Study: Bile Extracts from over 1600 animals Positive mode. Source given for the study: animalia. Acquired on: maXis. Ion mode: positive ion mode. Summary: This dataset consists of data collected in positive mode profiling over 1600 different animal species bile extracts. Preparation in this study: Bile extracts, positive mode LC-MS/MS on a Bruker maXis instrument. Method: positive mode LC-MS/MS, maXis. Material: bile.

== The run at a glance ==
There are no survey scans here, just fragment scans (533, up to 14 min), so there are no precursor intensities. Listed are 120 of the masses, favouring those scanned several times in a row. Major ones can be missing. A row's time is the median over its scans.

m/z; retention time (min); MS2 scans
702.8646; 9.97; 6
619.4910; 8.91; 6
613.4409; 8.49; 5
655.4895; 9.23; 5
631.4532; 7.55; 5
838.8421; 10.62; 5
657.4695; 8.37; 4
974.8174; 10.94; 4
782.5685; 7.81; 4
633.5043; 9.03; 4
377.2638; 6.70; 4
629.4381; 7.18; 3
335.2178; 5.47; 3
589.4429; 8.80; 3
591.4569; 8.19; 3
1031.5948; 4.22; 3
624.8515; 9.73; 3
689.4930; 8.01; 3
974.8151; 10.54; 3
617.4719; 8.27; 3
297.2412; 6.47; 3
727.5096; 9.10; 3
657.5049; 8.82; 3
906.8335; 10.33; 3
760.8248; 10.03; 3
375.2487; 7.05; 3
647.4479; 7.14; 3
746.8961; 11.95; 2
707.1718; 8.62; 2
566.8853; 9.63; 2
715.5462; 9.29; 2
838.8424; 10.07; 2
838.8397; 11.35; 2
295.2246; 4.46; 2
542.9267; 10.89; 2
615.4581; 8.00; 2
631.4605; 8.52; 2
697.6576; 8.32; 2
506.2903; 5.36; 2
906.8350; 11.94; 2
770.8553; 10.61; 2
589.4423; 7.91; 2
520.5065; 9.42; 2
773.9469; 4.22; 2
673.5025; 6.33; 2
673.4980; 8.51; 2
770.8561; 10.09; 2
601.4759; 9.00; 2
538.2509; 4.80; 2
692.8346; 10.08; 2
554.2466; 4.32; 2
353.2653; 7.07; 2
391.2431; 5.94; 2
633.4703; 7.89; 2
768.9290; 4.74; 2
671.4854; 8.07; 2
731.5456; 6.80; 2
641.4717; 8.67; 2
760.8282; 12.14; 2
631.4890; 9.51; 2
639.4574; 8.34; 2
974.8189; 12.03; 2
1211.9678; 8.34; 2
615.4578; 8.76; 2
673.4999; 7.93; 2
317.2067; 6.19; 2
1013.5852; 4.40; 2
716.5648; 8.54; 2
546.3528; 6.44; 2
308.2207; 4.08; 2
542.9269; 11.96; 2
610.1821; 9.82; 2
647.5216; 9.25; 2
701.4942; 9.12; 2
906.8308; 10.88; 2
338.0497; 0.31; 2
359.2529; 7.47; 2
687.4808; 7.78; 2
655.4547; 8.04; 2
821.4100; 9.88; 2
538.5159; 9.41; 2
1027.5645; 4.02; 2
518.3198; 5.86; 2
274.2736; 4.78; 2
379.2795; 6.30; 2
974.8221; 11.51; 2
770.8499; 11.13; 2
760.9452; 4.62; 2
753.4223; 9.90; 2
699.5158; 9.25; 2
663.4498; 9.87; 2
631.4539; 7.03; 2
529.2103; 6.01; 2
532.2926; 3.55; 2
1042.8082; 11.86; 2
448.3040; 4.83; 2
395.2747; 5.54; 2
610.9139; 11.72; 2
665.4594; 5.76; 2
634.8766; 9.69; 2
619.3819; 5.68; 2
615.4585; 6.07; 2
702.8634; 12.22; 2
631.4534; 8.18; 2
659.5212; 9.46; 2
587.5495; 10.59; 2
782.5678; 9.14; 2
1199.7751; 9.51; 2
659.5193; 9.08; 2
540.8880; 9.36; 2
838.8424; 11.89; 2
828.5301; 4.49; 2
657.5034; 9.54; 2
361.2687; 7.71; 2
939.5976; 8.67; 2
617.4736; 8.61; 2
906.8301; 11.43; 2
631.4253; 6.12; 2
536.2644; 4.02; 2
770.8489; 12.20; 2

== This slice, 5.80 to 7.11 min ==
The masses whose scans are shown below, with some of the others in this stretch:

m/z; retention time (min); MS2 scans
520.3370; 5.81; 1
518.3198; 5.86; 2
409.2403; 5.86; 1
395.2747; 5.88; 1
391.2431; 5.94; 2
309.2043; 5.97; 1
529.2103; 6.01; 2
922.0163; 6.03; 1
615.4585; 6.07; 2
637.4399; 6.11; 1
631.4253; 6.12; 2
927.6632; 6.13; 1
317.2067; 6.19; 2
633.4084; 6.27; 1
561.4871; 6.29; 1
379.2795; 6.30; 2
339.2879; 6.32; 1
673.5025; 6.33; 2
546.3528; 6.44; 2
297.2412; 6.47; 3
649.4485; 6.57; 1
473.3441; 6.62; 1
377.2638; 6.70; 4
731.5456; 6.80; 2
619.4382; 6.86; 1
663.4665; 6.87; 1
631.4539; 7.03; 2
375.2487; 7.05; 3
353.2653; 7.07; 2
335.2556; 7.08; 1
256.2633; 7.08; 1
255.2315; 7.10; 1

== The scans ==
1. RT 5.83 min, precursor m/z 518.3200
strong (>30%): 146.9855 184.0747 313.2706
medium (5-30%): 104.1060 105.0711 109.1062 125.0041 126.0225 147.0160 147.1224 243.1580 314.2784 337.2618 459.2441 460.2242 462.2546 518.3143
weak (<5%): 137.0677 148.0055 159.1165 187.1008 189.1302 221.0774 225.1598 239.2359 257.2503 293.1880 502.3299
Ion formula C24H50NNaO7P+; adduct and structure open. Class: Glycerophospholipids. A better scan would help confirm this.
Fragment ions: 104.1060 = C5H14NO+ | 105.0711 = C8H9+ | 146.9855 = C4H4O4P+ | 159.1165 = C12H15+ | 239.2359 = C16H31O+ | 257.2503 = C16H33O2+ | 293.1880 = C14H30O4P+ | 313.2706 = C19H37O3+ | 459.2441 = C21H41NaO7P+ loss of C3H9N | 462.2546 = C20H42NNaO7P+ loss of C4H8

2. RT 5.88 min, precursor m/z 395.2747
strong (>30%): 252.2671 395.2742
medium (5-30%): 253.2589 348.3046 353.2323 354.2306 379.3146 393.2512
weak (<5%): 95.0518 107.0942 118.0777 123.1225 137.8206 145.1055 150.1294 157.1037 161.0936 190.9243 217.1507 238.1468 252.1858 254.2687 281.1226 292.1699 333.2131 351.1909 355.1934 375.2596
Mass differences fit C3H6 to 353.2323. By mass alone: 150.1294 C10H16N+.

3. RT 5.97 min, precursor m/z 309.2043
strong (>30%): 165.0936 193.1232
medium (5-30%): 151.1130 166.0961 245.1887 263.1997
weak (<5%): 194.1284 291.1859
Best ion formula, uncertain: C18H29O4+. A better scan would help confirm this. Much of the strong signal is not assigned to this ion.

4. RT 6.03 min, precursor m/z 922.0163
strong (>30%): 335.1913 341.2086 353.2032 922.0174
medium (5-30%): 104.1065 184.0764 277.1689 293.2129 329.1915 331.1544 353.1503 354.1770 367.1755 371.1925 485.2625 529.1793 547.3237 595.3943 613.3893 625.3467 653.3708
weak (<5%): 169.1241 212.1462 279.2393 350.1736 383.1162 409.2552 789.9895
By mass alone: 169.1241 C10H17O2+, 104.1065 C5H14NO+. Commonly read as 104.1065 (choline), though other structures fit.

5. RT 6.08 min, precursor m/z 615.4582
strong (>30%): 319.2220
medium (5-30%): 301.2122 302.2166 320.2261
Ion formula C36H64NaO6+; adduct and structure open. Class: Fatty Acyls.
Fragment ions: 301.2122 = C18H30NaO2+ | 319.2220 = C18H32NaO3+

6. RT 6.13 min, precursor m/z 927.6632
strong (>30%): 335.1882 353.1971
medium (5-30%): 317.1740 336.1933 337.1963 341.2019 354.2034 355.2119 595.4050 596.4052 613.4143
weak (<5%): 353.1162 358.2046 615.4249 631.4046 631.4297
Best ion formula, uncertain: C54H91N2O10+. This ion alone may not settle the call.
Fragment ions: 341.2019 = C24H25N2+ | 353.1971 = C19H29O6+ | 355.2119 = C19H31O6+ | 631.4297 = C36H59N2O7+

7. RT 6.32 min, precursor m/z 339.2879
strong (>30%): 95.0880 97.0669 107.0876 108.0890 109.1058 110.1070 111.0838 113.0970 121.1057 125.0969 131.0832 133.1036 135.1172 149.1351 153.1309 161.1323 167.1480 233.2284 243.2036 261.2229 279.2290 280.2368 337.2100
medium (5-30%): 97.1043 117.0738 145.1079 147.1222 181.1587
Best ion formula, uncertain: C21H39O3+. Much of the strong signal is not assigned to this ion.

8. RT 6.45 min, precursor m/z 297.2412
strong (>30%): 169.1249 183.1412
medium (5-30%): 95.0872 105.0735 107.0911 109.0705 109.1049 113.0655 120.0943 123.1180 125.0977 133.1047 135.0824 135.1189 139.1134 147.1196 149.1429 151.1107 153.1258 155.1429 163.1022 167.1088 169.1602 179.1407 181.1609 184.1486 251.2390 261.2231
Best ion formula, uncertain: C18H33O3+. Much of the strong signal is not assigned to this ion.

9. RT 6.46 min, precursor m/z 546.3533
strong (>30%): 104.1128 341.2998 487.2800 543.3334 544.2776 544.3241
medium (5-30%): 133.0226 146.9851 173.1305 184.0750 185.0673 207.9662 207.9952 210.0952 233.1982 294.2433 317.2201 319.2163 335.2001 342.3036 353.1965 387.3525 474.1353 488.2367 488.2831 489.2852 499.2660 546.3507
A weak lead: LPC 18:0, C26H54NO7P, [M+Na]+.
Fragment ions: 146.9851 = C4H4O4P+ | 317.2201 = C15H35NaO3P+ | 335.2001 = C16H32O5P+ | 487.2800 = C23H45NaO7P+ loss of C3H9N | 546.3507 = C26H54NNaO7P+ precursor

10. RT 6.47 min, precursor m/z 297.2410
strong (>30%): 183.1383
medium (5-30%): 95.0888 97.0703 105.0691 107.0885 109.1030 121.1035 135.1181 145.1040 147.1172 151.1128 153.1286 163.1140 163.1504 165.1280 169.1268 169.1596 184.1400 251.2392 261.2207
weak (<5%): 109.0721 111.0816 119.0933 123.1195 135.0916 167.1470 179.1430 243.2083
Ion formula C18H33O3+; adduct and structure open.
Fragment ions: 105.0691 = C8H9+ | 109.1030 = C8H13+ loss of C10H20O3 | 111.0816 = C7H11O+ loss of C11H22O2 | 135.1181 = C10H15+ loss of C8H18O3 | 147.1172 = C11H15+ | 151.1128 = C10H15O+ loss of C8H18O2 | 153.1286 = C10H17O+ loss of C8H16O2 | 165.1280 = C11H17O+ loss of C7H16O2 | 169.1596 = C11H21O+ loss of C7H12O2 | 179.1430 = C12H19O+ loss of C6H14O2 | 183.1383 = C11H19O2+ loss of C7H14O | 243.2083 = C18H27+ loss of 3 H2O | 251.2392 = C17H31O+ loss of CH2O2 | 261.2207 = C18H29O+ loss of 2 H2O

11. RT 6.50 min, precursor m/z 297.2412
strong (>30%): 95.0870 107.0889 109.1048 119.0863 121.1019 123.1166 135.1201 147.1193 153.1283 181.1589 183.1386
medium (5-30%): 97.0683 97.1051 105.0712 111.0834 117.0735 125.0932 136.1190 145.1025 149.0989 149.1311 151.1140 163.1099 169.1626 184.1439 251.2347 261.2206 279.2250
C18H33O3+; most likely C18H32O3 as [M+H]+. No structure assigned.

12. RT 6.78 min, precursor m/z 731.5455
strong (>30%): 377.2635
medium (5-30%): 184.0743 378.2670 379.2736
Ion formula C42H76NaO8+; adduct and structure open.
Fragment ions: 377.2635 = C21H38NaO4+ | 379.2736 = C19H39O7+

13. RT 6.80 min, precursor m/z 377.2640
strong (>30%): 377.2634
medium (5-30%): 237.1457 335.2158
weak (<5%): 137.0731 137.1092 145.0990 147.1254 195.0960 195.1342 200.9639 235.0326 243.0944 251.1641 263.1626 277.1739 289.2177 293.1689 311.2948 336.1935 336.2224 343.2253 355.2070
Candidate ion formulas, none certain: C18H37N2O6+, score 0.16. Mass differences fit C3H6 to 335.2158. By mass alone: 147.1254 C5H15N4O+, 137.1092 C8H13N2+.

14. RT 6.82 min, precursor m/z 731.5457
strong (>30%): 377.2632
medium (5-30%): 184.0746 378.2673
Ion formula C42H76NaO8+; adduct and structure open. A better scan would help confirm this.
Fragment ions: 377.2632 = C21H38NaO4+

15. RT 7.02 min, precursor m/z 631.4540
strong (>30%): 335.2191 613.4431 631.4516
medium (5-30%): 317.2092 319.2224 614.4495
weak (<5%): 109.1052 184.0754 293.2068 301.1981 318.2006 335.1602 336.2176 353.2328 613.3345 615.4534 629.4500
C36H64NaO7+; most likely C36H64O7 as [M+Na]+. No structure assigned. Class: Fatty Acyls.
Fragment ions: 293.2068 = C16H30NaO3+ | 319.2224 = C18H32NaO3+ | 613.4431 = C36H62NaO6+ loss of H2O

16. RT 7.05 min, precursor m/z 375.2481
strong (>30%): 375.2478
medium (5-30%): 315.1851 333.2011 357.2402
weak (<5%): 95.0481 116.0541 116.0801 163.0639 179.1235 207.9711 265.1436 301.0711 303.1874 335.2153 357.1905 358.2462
Candidate ion formulas, none certain: C19H31N6O2+, score 0.18. Mass differences fit H2O to 357.2402, C3H6 to 333.2011. By mass alone: 116.0801 C4H10N3O+.

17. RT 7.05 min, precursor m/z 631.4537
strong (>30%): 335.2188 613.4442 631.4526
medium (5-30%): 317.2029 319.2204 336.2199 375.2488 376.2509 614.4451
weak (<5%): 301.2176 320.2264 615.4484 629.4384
C36H64NaO7+; most likely C36H64O7 as [M+Na]+. No structure assigned. Class: Fatty Acyls.
Fragment ions: 301.2176 = C20H29O2+ | 613.4442 = C36H62NaO6+ loss of H2O | 631.4526 = C36H64NaO7+ precursor

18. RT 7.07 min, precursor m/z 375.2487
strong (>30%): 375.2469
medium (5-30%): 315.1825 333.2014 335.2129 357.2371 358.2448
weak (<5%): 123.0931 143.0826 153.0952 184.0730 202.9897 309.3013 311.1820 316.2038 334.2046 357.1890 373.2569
Candidate ion formulas, none certain: C18H35N2O6+, score 0.61; C19H31N6O2+, score 0.09. Top candidate: [M+H]+ of C18H34N2O6. If C18H35N2O6+: peaks explained: 357.2371 C18H33N2O5+, 333.2014 C15H29N2O6+, 315.1825 C16H27O6+, 311.1820 C17H27O5+, 143.0826 C6H11N2O2+, 123.0931 C7H11N2+. Mass differences fit H2O to 357.2371, C3H6 to 333.2014.

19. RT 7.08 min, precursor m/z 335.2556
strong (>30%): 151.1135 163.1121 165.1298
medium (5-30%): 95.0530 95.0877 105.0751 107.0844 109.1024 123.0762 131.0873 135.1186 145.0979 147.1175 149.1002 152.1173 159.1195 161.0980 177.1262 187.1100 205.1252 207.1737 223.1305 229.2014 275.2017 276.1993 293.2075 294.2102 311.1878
Ion formula C19H36NaO3+; adduct and structure open. This ion alone may not settle the call.
Fragment ions: 109.1024 = C8H13+ | 123.0762 = C6H12NaO+ | 131.0873 = C10H11+ | 135.1186 = C10H15+ | 147.1175 = C11H15+ | 151.1135 = C10H15O+ | 163.1121 = C11H15O+ | 223.1305 = C11H20NaO3+ loss of C8H16 | 293.2075 = C16H30NaO3+ loss of C3H6

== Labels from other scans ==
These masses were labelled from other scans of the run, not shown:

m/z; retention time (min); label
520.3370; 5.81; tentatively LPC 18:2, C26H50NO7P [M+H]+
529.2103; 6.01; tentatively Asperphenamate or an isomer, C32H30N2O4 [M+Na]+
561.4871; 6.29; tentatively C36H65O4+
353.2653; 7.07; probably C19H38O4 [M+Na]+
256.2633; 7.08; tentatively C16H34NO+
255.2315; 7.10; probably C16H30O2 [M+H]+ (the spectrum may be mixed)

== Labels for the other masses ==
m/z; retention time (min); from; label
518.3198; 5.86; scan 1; probably C24H50NNaO7P+
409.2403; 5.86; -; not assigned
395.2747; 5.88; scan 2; not assigned
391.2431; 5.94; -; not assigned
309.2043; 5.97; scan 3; tentatively C18H29O4+ (the spectrum may be mixed)
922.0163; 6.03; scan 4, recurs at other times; not assigned (perhaps background, or a peak's tail)
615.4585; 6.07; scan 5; C36H64NaO6+
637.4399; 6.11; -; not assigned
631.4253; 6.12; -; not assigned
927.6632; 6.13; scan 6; tentatively C54H91N2O10+
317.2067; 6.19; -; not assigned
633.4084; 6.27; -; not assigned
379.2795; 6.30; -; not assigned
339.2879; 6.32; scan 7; tentatively C21H39O3+ (the spectrum may be mixed)
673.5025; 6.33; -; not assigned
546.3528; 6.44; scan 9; tentatively LPC 18:0, C26H54NO7P [M+Na]+
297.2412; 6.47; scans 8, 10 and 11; probably C18H32O3 [M+H]+
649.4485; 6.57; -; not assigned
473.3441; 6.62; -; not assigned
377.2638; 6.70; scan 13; not assigned
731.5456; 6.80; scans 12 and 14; C42H76NaO8+
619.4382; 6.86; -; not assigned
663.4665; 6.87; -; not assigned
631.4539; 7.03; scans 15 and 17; probably C36H64O7 [M+Na]+
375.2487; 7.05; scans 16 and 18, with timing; probably [M+2Na-H]+ of the molecule that gives 353.2653 (C19H38O4)
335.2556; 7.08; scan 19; probably C19H36NaO3+

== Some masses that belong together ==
- At 7.07 min, 2 masses probably come from one molecule, C19H38O4: 353.2653 [M+Na]+ and 375.2487 [M+2Na-H]+.